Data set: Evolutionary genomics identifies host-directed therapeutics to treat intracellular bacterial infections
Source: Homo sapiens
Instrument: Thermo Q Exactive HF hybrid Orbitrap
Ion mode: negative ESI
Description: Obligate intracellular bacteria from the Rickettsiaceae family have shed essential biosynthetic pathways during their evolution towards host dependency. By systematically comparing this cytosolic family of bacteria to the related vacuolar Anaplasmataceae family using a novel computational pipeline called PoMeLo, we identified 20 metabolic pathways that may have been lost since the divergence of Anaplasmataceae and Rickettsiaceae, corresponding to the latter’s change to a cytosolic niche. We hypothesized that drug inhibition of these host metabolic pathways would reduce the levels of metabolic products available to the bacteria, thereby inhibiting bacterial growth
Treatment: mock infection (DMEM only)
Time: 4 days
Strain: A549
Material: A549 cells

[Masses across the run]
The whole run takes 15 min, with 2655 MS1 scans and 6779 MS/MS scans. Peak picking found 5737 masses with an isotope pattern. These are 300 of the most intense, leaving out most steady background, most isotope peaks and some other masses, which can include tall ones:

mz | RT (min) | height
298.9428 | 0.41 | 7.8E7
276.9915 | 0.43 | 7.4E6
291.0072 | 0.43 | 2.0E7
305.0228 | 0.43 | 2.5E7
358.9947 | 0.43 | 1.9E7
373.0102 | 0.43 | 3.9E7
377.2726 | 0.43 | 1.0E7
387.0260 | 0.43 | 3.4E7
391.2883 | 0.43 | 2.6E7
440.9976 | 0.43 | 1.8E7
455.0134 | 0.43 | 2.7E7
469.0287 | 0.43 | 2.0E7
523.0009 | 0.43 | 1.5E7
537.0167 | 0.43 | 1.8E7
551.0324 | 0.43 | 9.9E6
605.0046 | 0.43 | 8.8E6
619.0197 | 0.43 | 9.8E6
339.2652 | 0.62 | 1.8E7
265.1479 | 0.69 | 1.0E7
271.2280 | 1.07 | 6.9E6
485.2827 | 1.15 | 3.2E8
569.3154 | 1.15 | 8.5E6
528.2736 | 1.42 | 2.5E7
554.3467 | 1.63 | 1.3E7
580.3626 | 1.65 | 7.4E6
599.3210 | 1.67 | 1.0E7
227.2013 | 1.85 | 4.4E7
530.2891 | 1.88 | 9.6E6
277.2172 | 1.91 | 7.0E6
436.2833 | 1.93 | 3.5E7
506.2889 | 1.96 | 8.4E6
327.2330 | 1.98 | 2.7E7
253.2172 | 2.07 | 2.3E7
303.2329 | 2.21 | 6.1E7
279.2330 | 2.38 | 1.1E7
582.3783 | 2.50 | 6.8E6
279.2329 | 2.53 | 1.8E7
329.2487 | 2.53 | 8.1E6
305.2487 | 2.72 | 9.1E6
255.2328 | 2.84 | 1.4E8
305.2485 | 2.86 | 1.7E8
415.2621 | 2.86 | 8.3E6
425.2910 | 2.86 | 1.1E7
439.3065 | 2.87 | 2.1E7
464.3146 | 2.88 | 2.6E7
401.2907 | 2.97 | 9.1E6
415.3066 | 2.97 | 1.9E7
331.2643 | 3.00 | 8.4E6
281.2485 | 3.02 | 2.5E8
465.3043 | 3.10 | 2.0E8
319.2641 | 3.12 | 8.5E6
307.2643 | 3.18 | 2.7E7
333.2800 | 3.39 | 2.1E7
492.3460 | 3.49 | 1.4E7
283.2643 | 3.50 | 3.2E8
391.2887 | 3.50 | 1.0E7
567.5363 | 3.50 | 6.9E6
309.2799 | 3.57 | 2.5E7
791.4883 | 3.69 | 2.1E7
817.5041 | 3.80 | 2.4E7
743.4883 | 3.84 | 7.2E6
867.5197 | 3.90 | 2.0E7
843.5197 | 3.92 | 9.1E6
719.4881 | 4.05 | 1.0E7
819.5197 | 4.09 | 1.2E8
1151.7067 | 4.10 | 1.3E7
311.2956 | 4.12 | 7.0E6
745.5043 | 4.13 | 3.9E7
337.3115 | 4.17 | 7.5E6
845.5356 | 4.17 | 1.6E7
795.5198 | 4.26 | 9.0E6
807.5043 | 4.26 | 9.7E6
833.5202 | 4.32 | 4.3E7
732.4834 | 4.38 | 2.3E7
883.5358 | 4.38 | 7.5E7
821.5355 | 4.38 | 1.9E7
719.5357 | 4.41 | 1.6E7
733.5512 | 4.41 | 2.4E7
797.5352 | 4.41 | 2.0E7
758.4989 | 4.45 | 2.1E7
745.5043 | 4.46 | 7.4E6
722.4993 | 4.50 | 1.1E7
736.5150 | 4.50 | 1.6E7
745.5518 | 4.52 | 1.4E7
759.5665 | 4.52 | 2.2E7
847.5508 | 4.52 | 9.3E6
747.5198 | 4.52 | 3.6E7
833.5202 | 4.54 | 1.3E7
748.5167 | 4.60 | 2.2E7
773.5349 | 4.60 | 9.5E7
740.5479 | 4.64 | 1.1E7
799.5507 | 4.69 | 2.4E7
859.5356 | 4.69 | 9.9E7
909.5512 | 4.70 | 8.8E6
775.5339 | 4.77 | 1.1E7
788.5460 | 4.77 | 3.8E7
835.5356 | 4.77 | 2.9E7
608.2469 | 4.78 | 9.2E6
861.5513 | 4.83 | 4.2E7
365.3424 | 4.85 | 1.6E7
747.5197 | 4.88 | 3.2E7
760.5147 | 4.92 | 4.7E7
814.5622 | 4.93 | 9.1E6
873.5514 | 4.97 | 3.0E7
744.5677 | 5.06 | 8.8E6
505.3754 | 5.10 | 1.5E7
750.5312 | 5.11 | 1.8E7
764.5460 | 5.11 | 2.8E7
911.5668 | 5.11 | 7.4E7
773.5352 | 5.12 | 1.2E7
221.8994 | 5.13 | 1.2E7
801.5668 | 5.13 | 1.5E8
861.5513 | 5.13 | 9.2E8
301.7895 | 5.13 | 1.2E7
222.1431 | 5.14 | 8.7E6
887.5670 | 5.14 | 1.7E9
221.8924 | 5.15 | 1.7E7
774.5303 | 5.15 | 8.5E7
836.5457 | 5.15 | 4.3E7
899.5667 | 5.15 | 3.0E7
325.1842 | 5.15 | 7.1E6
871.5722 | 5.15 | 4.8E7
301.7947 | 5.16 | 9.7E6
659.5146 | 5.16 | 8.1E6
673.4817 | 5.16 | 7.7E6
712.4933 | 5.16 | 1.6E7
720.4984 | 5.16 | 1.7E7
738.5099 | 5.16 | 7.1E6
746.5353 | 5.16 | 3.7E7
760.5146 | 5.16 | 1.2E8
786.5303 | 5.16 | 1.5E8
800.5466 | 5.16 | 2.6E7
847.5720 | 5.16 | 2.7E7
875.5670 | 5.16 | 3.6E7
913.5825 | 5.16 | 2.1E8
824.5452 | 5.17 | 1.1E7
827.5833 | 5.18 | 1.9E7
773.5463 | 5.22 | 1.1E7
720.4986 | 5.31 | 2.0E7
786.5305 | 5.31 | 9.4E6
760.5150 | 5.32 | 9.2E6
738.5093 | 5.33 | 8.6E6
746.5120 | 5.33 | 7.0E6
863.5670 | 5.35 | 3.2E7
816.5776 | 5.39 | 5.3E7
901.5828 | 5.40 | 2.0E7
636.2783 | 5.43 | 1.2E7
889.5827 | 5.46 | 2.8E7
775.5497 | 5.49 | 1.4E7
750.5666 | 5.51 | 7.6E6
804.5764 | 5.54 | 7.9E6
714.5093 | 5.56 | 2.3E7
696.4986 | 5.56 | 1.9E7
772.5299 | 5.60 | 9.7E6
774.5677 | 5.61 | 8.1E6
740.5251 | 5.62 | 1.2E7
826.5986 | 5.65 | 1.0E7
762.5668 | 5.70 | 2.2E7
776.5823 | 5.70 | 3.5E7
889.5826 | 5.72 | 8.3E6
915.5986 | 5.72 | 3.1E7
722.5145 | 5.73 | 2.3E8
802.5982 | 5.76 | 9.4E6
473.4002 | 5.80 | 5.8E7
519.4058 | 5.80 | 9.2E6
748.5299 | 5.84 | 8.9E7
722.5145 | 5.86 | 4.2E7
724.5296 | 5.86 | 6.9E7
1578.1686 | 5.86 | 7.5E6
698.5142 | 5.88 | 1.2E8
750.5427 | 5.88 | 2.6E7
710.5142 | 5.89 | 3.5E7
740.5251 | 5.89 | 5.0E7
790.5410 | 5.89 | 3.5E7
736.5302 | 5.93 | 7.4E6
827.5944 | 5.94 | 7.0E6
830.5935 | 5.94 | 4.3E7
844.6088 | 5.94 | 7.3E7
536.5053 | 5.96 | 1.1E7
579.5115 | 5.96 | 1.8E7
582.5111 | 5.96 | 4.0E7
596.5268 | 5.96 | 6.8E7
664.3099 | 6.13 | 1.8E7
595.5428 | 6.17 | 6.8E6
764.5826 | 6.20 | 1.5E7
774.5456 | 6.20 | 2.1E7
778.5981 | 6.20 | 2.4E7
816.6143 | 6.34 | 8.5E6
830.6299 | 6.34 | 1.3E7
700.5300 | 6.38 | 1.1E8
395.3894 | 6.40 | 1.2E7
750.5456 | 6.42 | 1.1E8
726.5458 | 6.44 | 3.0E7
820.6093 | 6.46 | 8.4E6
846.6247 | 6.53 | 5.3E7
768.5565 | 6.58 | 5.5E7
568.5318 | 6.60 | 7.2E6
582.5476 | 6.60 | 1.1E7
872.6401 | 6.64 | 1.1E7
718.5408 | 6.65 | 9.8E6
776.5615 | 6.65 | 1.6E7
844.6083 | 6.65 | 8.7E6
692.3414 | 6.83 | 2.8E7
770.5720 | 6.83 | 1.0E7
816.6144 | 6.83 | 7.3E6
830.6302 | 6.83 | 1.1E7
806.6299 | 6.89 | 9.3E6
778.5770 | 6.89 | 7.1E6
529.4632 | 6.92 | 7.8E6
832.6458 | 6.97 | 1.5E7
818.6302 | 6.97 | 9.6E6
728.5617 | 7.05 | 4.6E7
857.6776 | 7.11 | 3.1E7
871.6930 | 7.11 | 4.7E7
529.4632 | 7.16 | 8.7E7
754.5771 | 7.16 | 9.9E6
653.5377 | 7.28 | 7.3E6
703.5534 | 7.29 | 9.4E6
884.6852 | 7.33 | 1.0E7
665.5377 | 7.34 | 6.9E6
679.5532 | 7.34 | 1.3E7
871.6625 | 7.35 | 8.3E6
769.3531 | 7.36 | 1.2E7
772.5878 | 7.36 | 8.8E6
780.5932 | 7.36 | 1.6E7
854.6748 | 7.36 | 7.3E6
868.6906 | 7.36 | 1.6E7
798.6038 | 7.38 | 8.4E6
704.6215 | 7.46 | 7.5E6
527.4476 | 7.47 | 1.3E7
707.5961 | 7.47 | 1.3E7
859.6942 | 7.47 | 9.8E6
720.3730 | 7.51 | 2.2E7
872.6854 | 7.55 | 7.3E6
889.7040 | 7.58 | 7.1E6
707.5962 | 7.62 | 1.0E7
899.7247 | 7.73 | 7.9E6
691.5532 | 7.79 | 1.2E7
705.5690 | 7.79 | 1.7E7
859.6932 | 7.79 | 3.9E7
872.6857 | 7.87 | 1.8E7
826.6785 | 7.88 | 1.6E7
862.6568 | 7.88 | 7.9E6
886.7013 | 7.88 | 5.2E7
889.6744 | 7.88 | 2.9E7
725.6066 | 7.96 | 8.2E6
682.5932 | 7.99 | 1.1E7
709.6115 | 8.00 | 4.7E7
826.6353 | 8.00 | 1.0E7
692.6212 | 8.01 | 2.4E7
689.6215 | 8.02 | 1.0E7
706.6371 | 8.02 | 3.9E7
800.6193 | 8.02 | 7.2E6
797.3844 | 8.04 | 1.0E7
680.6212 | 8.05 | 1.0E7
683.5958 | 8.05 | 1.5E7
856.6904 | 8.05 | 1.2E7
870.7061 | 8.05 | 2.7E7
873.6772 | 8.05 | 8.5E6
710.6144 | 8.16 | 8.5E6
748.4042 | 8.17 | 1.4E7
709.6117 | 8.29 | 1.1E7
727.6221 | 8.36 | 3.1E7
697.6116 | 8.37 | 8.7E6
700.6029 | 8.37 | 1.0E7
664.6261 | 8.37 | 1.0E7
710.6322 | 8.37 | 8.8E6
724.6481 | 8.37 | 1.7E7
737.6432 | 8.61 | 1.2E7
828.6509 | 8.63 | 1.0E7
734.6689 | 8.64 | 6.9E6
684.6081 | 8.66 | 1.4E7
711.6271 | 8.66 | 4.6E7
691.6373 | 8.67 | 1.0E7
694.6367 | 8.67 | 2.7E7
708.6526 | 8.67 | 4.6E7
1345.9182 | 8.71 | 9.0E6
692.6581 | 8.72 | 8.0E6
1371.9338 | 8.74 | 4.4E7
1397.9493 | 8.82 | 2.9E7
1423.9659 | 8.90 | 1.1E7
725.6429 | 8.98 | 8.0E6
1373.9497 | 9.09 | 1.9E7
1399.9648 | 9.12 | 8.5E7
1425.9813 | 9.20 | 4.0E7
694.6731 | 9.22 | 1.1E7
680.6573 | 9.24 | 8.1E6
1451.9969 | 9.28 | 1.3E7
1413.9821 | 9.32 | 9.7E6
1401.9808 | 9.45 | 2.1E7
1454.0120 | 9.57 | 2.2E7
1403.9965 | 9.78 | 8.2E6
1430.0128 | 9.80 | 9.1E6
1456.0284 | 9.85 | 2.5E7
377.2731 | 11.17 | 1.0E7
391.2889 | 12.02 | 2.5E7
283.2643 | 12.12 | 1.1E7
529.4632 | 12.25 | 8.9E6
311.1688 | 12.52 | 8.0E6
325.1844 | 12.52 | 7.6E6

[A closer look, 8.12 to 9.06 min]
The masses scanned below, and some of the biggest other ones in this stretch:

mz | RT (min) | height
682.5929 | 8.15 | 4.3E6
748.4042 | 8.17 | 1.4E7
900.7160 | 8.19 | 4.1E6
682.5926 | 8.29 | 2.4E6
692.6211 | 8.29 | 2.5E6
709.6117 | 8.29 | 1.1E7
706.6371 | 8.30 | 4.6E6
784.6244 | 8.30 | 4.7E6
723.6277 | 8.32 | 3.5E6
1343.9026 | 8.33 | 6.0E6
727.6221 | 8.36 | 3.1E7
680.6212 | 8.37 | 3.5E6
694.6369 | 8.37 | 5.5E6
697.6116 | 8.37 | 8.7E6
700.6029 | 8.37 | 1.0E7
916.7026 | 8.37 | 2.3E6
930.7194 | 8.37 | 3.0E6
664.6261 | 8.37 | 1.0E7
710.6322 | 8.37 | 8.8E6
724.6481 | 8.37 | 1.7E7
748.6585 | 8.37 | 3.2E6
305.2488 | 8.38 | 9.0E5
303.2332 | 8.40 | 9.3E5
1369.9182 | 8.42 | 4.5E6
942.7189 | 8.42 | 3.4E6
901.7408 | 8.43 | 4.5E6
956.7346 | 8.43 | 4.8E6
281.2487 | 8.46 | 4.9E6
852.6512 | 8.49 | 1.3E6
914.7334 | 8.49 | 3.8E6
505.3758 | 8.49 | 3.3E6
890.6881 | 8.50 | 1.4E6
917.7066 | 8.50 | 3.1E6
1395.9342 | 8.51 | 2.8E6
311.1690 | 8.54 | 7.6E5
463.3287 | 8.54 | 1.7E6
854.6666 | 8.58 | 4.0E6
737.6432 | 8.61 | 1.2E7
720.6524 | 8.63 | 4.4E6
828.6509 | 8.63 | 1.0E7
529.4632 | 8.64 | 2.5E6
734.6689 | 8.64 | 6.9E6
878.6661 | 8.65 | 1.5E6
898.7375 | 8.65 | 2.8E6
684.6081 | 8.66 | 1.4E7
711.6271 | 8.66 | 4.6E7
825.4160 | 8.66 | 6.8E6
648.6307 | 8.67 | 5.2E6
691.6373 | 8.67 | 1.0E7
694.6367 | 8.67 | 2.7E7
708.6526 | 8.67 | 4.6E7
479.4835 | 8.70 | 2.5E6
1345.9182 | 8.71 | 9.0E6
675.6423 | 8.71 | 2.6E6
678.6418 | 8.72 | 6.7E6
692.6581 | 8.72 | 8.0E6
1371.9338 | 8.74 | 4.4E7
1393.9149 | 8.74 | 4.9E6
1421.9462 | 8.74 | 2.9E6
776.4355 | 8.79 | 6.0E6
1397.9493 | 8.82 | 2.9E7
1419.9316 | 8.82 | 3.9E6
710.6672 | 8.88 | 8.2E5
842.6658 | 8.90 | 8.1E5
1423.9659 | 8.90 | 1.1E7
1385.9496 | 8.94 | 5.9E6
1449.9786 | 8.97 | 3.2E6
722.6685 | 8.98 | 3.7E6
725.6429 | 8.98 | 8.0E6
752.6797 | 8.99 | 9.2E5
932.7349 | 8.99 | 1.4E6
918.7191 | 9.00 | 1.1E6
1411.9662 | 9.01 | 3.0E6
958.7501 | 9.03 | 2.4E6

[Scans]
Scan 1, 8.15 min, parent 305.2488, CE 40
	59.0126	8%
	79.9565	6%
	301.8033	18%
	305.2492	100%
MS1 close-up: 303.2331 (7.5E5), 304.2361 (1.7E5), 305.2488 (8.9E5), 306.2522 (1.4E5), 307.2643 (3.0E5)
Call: Best ion formula, uncertain: C20H33O2-. This scan alone may not settle the call.

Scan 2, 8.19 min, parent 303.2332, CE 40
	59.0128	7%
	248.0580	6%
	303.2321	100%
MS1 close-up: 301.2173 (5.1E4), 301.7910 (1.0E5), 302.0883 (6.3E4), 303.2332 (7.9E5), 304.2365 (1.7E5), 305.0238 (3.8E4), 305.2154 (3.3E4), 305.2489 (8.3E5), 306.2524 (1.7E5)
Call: Best ion formula, uncertain: C20H31O2-. This scan alone may not settle the call.

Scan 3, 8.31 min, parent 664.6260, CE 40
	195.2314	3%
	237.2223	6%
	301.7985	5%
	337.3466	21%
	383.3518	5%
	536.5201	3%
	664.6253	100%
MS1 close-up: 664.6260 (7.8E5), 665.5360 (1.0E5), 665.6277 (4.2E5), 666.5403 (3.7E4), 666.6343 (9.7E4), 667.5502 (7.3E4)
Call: C42H82NO4-; most likely C42H83NO4 as [M-H]-. No structure assigned.
Peak assignments:
664.6253 C42H82NO4- precursor
383.3518 C24H47O3-
337.3466 C23H45O-
237.2223 C16H29O-

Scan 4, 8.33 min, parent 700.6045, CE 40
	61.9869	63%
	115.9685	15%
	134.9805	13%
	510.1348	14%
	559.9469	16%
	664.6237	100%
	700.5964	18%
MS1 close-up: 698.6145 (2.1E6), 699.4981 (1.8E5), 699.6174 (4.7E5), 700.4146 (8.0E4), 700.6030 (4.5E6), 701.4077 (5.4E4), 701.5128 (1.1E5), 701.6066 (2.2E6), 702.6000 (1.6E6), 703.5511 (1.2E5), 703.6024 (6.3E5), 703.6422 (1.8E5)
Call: Appears at about the same time as scan 3, and together they fit one molecule, C42H83NO4, as [M-H]- there and [M+Cl]- here. The ion is then C42H83ClNO4-.

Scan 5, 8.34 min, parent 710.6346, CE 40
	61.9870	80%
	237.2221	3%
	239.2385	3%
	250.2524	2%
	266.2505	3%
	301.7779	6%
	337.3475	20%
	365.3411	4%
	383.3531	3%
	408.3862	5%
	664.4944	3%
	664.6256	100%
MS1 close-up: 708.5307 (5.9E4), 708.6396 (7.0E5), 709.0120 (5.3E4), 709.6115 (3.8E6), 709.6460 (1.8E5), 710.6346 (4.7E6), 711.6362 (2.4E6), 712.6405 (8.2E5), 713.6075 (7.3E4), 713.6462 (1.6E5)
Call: Appears at about the same time as scan 3, and together they fit one molecule, C42H83NO4, as [M-H]- there and [M+HCOO]- here. That would make the ion C43H84NO6-.
Peak assignments:
664.6256 C42H82NO4- loss of CH2O2
365.3411 C24H45O2-
337.3475 C23H45O-

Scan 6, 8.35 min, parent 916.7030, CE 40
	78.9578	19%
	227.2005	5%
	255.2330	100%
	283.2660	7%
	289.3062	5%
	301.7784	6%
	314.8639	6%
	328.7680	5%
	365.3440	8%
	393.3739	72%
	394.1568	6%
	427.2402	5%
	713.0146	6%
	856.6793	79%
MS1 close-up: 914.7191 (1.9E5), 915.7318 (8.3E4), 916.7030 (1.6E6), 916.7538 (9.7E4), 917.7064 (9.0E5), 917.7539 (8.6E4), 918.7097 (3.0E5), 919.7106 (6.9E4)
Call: Level 3: PC 16:0_26:1 | C50H98NO8P | [M+HCOO]-.
Peak assignments:
856.6793 C49H95NO8P- loss of C2H4O2
427.2402 C26H36O3P-
393.3739 C26H49O2-
255.2330 C16H31O2-
227.2005 C14H27O2-

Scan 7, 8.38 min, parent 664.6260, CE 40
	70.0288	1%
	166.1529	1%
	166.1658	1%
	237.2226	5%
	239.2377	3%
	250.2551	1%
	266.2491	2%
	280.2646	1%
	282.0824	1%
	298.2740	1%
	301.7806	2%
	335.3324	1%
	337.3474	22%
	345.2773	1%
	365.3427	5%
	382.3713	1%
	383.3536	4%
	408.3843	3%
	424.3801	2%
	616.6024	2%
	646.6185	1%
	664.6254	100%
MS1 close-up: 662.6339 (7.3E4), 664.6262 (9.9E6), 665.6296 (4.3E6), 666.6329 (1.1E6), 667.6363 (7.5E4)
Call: Composition C42H82NO4-; not identified further.
Peak assignments:
664.6254 C42H82NO4- precursor
616.6024 C41H78NO2- loss of CH4O2
424.3801 C26H50NO3-
408.3843 C26H50NO2-
383.3536 C24H47O3-
365.3427 C24H45O2-
337.3474 C23H45O-
335.3324 C23H43O-
266.2491 C17H32NO-
239.2377 C16H31O-
237.2226 C16H29O-

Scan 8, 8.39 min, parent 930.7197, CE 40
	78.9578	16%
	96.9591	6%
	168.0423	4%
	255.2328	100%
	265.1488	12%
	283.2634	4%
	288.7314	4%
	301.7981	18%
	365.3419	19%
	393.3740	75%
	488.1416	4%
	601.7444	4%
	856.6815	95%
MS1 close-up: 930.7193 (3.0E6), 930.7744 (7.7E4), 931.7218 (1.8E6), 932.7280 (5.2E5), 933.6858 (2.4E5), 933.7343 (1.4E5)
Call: Comes out with scan 6, and together they fit one molecule, C50H98NO8P, as [M+HCOO]- there and [M+CH3COO]- here. Level 3: PC 16:0_26:1 | C50H98NO8P | [M+CH3COO]-. Chain lengths come from the fragments; sn-positions and double-bond positions are open.
Peak assignments:
856.6815 C49H95NO8P- loss of C3H6O2
393.3740 C26H49O2-
365.3419 C24H45O2-
283.2634 C18H35O2-
255.2328 C16H31O2-
168.0423 C4H11NO4P-

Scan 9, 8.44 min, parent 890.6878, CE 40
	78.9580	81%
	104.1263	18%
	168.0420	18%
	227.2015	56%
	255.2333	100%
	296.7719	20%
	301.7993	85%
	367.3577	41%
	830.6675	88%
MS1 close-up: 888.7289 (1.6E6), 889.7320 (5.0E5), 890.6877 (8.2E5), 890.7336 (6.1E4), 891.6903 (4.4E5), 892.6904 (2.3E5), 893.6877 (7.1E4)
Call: [M+HCOO]- of PC 16:0_24:0, C48H96NO8P (rule-based lipid annotation). The spectrum gives chain length, not branching or attachment site.
Peak assignments:
367.3577 C24H47O2-
255.2333 C16H31O2-
227.2015 C14H27O2-
168.0420 C4H11NO4P-
78.9580 O3P-

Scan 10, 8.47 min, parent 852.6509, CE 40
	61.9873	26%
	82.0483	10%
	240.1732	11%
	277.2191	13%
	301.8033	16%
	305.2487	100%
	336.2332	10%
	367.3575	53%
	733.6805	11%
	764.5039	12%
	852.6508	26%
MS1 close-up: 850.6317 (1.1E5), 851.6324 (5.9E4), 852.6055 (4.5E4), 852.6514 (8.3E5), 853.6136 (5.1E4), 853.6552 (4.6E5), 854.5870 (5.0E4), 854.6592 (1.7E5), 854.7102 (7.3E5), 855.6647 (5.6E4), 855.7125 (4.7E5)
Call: Composition C49H91NO8P-; not identified further. Class: Glycerophospholipids.
Peak assignments:
852.6508 C49H91NO8P- precursor
367.3575 C24H47O2-
336.2332 C23H30NO-
305.2487 C20H33O2-
240.1732 C10H27NO3P-

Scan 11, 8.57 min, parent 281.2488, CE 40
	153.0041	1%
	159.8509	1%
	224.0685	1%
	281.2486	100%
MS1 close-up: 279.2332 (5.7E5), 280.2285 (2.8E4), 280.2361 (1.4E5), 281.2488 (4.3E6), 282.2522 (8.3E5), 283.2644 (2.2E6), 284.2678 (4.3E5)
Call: Best ion formula, uncertain: C18H33O2-. May be an in-source fragment.

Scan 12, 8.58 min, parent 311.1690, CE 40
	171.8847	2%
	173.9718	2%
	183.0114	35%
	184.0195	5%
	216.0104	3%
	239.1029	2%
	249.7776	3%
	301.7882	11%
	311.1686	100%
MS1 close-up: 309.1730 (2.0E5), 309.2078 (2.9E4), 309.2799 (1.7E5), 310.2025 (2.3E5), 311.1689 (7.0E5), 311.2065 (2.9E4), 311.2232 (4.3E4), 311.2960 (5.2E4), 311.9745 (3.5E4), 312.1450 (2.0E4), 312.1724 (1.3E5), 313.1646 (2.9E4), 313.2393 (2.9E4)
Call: C17H27O3S-; most likely C17H28O3S as [M-H]-. No structure assigned. This scan alone may not settle the call.
Chance of each structure for C17H28O3S [M-H]-:
0.22 C11-LAS, CCCCCCC(CCCC)c1ccc(S(=O)(=O)O)cc1
0.14 4-undecan-3-ylbenzenesulfonic acid, CCCCCCCCC(CC)c1ccc(S(=O)(=O)O)cc1
0.03 4-undecylbenzenesulfonic acid, CCCCCCCCCCCc1ccc(S(=O)(=O)O)cc1
0.61 none of these
Peak assignments:
311.1686 C17H27O3S- precursor
184.0195 C8H8O3S-•
183.0114 C8H7O3S-

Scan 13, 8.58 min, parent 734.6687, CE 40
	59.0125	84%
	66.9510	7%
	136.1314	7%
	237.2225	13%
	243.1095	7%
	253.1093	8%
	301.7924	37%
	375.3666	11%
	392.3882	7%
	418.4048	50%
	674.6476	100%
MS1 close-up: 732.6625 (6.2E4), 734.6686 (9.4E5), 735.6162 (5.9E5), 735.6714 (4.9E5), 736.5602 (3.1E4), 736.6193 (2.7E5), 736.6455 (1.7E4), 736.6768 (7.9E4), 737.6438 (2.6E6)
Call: Composition C46H88NO5-; not identified further.

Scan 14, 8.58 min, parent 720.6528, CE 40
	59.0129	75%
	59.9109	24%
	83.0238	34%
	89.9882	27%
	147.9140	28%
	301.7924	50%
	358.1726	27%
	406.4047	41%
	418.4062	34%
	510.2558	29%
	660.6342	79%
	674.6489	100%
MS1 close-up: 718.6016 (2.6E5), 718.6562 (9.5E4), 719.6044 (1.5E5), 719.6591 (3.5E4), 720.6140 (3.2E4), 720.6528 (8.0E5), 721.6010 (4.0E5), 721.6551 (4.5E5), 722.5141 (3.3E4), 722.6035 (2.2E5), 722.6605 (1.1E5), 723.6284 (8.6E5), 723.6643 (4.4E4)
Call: Best ion formula, uncertain: C45H86NO5-. This scan alone may not settle the call.

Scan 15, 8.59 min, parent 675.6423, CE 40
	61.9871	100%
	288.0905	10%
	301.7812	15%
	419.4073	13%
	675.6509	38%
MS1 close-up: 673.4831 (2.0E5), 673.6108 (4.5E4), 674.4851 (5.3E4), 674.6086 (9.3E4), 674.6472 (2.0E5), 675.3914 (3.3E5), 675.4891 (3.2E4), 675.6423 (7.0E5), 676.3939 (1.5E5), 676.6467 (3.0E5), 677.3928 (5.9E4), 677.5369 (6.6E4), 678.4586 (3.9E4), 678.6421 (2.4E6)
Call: Reads as inorganic or metal-containing ion.

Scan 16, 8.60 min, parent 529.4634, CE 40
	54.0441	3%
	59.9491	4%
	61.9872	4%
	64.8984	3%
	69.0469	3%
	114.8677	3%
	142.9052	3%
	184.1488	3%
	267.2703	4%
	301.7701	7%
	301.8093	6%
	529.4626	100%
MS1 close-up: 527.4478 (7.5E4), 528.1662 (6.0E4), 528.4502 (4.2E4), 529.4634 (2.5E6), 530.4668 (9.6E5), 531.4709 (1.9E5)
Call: Best ion formula, uncertain: C35H61O3-.

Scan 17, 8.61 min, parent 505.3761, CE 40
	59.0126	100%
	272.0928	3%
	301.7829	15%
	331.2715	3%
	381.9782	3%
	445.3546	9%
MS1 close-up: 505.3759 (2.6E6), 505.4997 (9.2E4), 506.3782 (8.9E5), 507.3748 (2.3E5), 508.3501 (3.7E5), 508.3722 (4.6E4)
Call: Candidate ion formulas, none certain: C28H49N4O4- 0.29.

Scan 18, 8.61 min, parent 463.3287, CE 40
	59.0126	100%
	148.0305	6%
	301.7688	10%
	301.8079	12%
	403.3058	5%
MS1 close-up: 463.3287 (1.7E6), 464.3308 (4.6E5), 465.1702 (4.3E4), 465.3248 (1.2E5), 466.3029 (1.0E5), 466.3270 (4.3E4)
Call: Best ion formula, uncertain: C24H47O8-. This scan alone may not settle the call.

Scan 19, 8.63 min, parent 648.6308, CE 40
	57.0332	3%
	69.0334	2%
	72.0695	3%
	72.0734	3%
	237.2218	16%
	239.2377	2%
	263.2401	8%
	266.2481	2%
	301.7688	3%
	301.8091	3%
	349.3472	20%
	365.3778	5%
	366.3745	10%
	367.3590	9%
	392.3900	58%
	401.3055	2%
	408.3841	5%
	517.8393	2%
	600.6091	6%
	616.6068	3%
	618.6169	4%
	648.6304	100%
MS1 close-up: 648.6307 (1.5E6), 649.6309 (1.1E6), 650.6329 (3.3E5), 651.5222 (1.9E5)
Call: C42H83NO3, [M-H]-: Cer 42:1;O2 or an isomer (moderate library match). Belongs to ceramide.
Peak assignments:
648.6304 C42H82NO3- precursor
408.3841 C26H50NO2-
392.3900 C26H50NO-
366.3745 C24H48NO-
349.3472 C24H45O-
266.2481 C17H32NO-
239.2377 C16H31O-
237.2218 C16H29O-

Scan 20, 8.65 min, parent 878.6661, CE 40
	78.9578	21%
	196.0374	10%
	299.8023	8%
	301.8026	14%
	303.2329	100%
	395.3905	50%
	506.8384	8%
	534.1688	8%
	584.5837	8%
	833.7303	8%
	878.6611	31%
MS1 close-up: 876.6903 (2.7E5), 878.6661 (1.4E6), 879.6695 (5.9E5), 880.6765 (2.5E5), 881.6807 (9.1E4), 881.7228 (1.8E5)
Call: Fragments are those of a phosphatidylethanolamine. Mass fits PE 20:4_26:0, C51H94NO8P, as [M-H]-.
Peak assignments:
878.6611 C51H93NO8P- precursor
303.2329 C20H31O2-
196.0374 C5H11NO5P-

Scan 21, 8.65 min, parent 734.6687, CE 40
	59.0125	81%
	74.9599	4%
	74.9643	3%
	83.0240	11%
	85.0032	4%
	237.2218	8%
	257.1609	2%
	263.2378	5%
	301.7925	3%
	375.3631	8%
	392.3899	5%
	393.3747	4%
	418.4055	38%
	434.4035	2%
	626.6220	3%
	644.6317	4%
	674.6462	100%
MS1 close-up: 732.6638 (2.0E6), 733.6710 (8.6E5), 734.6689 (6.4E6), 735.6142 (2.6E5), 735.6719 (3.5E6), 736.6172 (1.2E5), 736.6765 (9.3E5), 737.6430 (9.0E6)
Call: Elutes with scan 14, and together they fit one molecule, C44H85NO3, as [M+HCOO]- there and [M+CH3COO]- here. So this ion is probably C46H88NO5-.
Peak assignments:
674.6462 C44H84NO3- loss of C2H4O2
418.4055 C28H52NO-
392.3899 C26H50NO-
375.3631 C26H47O-
263.2378 C18H31O-
237.2218 C16H29O-

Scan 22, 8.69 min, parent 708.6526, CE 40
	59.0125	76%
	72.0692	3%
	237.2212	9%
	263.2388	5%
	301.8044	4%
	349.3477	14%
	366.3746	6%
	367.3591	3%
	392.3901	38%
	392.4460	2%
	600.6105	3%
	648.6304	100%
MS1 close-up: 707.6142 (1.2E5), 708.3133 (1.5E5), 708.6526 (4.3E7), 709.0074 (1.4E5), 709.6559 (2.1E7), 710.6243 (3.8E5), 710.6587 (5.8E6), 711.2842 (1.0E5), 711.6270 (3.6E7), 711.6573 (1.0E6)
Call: Appears at about the same time as scan 19, and together they fit one molecule, C42H83NO3, as [M-H]- there and [M+CH3COO]- here. The ion is then C44H86NO5-.
Peak assignments:
648.6304 C42H82NO3- loss of C2H4O2
392.3901 C26H50NO-
366.3746 C24H48NO-
349.3477 C24H45O-
237.2212 C16H29O-

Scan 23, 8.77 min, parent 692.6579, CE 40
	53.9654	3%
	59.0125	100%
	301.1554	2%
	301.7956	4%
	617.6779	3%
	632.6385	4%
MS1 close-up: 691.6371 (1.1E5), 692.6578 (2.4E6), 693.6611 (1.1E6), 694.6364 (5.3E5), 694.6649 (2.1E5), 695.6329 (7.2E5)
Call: Best ion formula, uncertain: C44H86NO4-. Another ion of the same compound would help confirm this.

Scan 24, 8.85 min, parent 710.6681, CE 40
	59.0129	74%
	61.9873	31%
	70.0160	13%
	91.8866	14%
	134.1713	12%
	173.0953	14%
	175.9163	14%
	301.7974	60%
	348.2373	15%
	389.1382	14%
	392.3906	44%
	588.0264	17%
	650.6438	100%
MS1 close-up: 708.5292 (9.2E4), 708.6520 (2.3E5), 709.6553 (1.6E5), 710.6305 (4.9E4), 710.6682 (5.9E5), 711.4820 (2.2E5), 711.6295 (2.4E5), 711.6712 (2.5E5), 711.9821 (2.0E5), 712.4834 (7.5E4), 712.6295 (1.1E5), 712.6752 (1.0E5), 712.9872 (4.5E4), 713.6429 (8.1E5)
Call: Composition C44H88NO5-; not identified further. Class: Sphingolipids.
Peak assignments:
650.6438 C42H84NO3- loss of C2H4O2
392.3906 C26H50NO-
59.0129 C2H3O2-

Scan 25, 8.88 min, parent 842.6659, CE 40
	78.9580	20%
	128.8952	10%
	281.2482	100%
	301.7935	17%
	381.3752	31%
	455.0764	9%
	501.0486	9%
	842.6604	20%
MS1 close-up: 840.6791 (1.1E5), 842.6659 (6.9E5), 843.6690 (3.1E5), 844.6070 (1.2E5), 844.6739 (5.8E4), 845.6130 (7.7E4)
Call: Composition C48H93NO8P-; not identified further. Class: Glycerophospholipids.
Peak assignments:
842.6604 C48H93NO8P- precursor
281.2482 C18H33O2-
78.9580 O3P-

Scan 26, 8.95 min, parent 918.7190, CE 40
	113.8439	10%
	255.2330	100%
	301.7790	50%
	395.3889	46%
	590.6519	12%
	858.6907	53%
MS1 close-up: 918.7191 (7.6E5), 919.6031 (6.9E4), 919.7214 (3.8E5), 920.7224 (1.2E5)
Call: The fragments point to phosphatidylcholine: PC 16:0_26:0, C50H100NO8P, [M+HCOO]-.
Peak assignments:
395.3889 C26H51O2-
255.2330 C16H31O2-

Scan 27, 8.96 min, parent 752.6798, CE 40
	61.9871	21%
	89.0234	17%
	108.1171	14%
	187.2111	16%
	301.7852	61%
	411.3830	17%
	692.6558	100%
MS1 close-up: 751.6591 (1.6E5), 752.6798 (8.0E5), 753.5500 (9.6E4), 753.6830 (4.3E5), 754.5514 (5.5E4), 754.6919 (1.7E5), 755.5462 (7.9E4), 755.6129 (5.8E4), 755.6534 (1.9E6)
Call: Composition C46H90NO6-; not identified further. Class: Sphingolipids.
Peak assignments:
692.6558 C44H86NO4- loss of C2H4O2
411.3830 C26H51O3-
89.0234 C3H5O3-

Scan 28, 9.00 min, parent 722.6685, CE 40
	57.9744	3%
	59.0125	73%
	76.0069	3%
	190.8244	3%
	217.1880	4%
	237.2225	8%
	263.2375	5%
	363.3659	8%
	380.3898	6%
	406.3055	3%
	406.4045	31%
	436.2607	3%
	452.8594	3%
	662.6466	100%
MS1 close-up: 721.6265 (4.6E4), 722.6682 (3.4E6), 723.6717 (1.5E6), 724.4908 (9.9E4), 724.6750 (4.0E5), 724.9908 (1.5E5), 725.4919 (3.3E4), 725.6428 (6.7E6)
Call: Composition C45H88NO5-; not identified further. Class: Sphingolipids.
Peak assignments:
662.6466 C43H84NO3- loss of C2H4O2
406.4045 C27H52NO-
380.3898 C25H50NO-
263.2375 C18H31O-
237.2225 C16H29O-

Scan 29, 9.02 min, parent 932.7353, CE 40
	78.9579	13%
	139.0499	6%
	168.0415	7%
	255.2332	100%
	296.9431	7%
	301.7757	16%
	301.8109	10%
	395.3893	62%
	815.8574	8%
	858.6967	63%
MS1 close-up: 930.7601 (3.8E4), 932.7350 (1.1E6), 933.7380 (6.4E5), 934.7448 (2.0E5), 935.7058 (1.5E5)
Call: Appears at about the same time as scan 26, and the two masses fit one molecule, C50H100NO8P, as [M+HCOO]- there and [M+CH3COO]- here. Lipid: PC 16:0_26:0 (C50H100NO8P, [M+CH3COO]-). The spectrum gives chain length, not branching or attachment site.
Peak assignments:
858.6967 C49H97NO8P- loss of C3H6O2
395.3893 C26H51O2-
255.2332 C16H31O2-

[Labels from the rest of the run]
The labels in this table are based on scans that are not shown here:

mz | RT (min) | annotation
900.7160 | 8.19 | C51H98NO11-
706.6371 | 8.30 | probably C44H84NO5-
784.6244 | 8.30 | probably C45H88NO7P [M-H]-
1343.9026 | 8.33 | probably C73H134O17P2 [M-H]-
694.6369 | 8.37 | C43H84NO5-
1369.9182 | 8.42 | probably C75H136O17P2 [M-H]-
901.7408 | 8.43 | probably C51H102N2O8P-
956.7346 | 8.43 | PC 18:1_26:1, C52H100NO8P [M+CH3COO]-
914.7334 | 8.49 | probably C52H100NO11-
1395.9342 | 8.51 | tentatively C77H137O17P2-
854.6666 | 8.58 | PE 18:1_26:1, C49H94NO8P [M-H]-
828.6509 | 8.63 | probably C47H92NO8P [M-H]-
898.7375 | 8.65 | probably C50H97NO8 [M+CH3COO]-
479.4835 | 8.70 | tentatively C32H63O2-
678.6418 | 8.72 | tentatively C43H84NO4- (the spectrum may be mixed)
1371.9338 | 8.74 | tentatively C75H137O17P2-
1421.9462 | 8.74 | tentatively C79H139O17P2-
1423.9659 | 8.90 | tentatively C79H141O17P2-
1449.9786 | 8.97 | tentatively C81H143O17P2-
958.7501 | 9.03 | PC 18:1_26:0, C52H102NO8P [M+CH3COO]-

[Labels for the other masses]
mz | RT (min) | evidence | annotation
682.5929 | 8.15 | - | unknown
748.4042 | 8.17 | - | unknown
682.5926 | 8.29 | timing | probably [M+Cl]- of the molecule that gives 706.6371 (C42H81NO3)
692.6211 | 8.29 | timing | probably [M+HCOO]- of the molecule that gives 706.6371 (C42H81NO3)
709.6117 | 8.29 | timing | probably [M+NO3]- of the molecule that gives 706.6371 (C42H81NO3)
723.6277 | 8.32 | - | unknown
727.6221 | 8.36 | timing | probably [M+NO3]- of the molecule that gives 664.6261 (C42H83NO4)
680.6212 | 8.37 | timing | probably [M+HCOO]- of the molecule that gives 694.6369 (C41H81NO3)
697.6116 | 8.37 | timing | probably [M+NO3]- of the molecule that gives 694.6369 (C41H81NO3)
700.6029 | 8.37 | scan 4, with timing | probably [M+Cl]- of the molecule that gives 664.6261 (C42H83NO4)
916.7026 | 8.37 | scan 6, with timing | probably [M+HCOO]- of the molecule that gives 930.7194 (PC 16:0_26:1)
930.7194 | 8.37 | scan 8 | PC 16:0_26:1, C50H98NO8P [M+CH3COO]-
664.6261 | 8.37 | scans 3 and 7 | probably C42H83NO4 [M-H]-
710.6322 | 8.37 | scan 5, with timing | probably [M+HCOO]- of the molecule that gives 664.6261 (C42H83NO4)
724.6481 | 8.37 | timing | probably [M+CH3COO]- of the molecule that gives 664.6261 (C42H83NO4)
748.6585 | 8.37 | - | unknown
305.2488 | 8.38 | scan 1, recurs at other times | tentatively C20H33O2- (perhaps background, or a peak's tail)
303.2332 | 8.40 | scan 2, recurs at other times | tentatively C20H31O2- (perhaps background, or a peak's tail)
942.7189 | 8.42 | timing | probably [M+HCOO]- of the molecule that gives 956.7346 (PC 18:1_26:1)
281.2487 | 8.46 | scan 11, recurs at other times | tentatively C18H33O2- (perhaps background, or a peak's tail)
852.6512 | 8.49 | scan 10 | C49H91NO8P-
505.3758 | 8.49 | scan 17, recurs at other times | unknown (perhaps background, or a peak's tail)
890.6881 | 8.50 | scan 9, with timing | PC 16:0_24:0, C48H96NO8P [M+HCOO]-, though it may just be [M+Cl]- of the molecule that gives 914.7334 (C50H97NO9)
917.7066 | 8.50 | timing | probably [M+NO3]- of the molecule that gives 914.7334 (C50H97NO9)
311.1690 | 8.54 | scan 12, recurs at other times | probably C17H28O3S [M-H]- (perhaps background, or a peak's tail)
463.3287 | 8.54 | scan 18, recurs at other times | tentatively C24H47O8- (perhaps background, or a peak's tail)
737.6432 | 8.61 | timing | probably [M+NO3]- of the molecule that gives 720.6524 (tentatively C44H85NO3)
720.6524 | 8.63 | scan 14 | tentatively C45H86NO5-, which with 734.6689 and 737.6432 fits [M+HCOO]- of C44H85NO3
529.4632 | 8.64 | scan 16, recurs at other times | tentatively C35H61O3- (perhaps background, or a peak's tail)
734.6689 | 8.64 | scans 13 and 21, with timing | probably [M+CH3COO]- of the molecule that gives 720.6524 (tentatively C44H85NO3)
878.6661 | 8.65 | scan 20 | PE 20:4_26:0, C51H94NO8P [M-H]-
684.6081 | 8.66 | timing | probably [M+Cl]- of the molecule that gives 648.6307 (tentatively Cer 42:1;O2 or an isomer)
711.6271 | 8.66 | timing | probably [M+NO3]- of the molecule that gives 648.6307 (tentatively Cer 42:1;O2 or an isomer)
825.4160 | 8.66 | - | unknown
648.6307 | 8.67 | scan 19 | tentatively Cer 42:1;O2 or an isomer, C42H83NO3 [M-H]-
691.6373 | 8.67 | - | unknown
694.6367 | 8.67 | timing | probably [M+HCOO]- of the molecule that gives 648.6307 (tentatively Cer 42:1;O2 or an isomer)
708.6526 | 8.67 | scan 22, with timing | probably [M+CH3COO]- of the molecule that gives 648.6307 (tentatively Cer 42:1;O2 or an isomer)
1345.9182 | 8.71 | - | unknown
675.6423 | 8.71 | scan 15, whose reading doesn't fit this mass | unknown
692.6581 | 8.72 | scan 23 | tentatively C44H86NO4-
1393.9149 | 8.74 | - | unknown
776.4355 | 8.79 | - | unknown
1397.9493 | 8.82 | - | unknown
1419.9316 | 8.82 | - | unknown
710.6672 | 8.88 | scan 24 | C44H88NO5-
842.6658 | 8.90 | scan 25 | C48H93NO8P-
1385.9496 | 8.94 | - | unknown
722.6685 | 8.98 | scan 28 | C45H88NO5-
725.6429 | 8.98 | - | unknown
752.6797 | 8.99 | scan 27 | C46H90NO6-
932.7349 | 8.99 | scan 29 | PC 16:0_26:0, C50H100NO8P [M+CH3COO]-
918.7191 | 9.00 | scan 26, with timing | probably [M+HCOO]- of the molecule that gives 932.7349 (PC 16:0_26:0)
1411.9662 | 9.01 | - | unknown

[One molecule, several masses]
- At 8.30 min, 4 masses probably come from one molecule, C42H81NO3: 706.6371 [M+CH3COO]-, 692.6211 [M+HCOO]-, 682.5926 [M+Cl]- and 709.6117 [M+NO3]-.
- At 8.37 min, 2 masses probably come from one molecule, PC 16:0_26:1 (C50H98NO8P): 930.7194 [M+CH3COO]- and 916.7026 [M+HCOO]-.
- At 8.37 min, 3 masses probably come from one molecule, C41H81NO3: 694.6369 [M+CH3COO]-, 680.6212 [M+HCOO]- and 697.6116 [M+NO3]-.
- At 8.37 min, 5 masses probably come from one molecule, C42H83NO4: 664.6261 [M-H]-, 710.6322 [M+HCOO]-, 724.6481 [M+CH3COO]-, 700.6029 [M+Cl]- and 727.6221 [M+NO3]-.
- At 8.43 min, 2 masses probably come from one molecule, PC 18:1_26:1 (C52H100NO8P): 956.7346 [M+CH3COO]- and 942.7189 [M+HCOO]-.
- At 8.49 min, 2 masses probably come from one molecule, C50H97NO9: 914.7334 [M+CH3COO]- and 917.7066 [M+NO3]-.
- At 8.63 min, 3 masses probably come from one molecule, C44H85NO3: 720.6524 [M+HCOO]-, 734.6689 [M+CH3COO]- and 737.6432 [M+NO3]-.
- At 8.67 min, 5 masses probably come from one molecule, tentatively Cer 42:1;O2 or an isomer (C42H83NO3): 648.6307 [M-H]-, 694.6367 [M+HCOO]-, 708.6526 [M+CH3COO]-, 684.6081 [M+Cl]- and 711.6271 [M+NO3]-.
- At 8.99 min, 2 masses probably come from one molecule, PC 16:0_26:0 (C50H100NO8P): 932.7349 [M+CH3COO]- and 918.7191 [M+HCOO]-.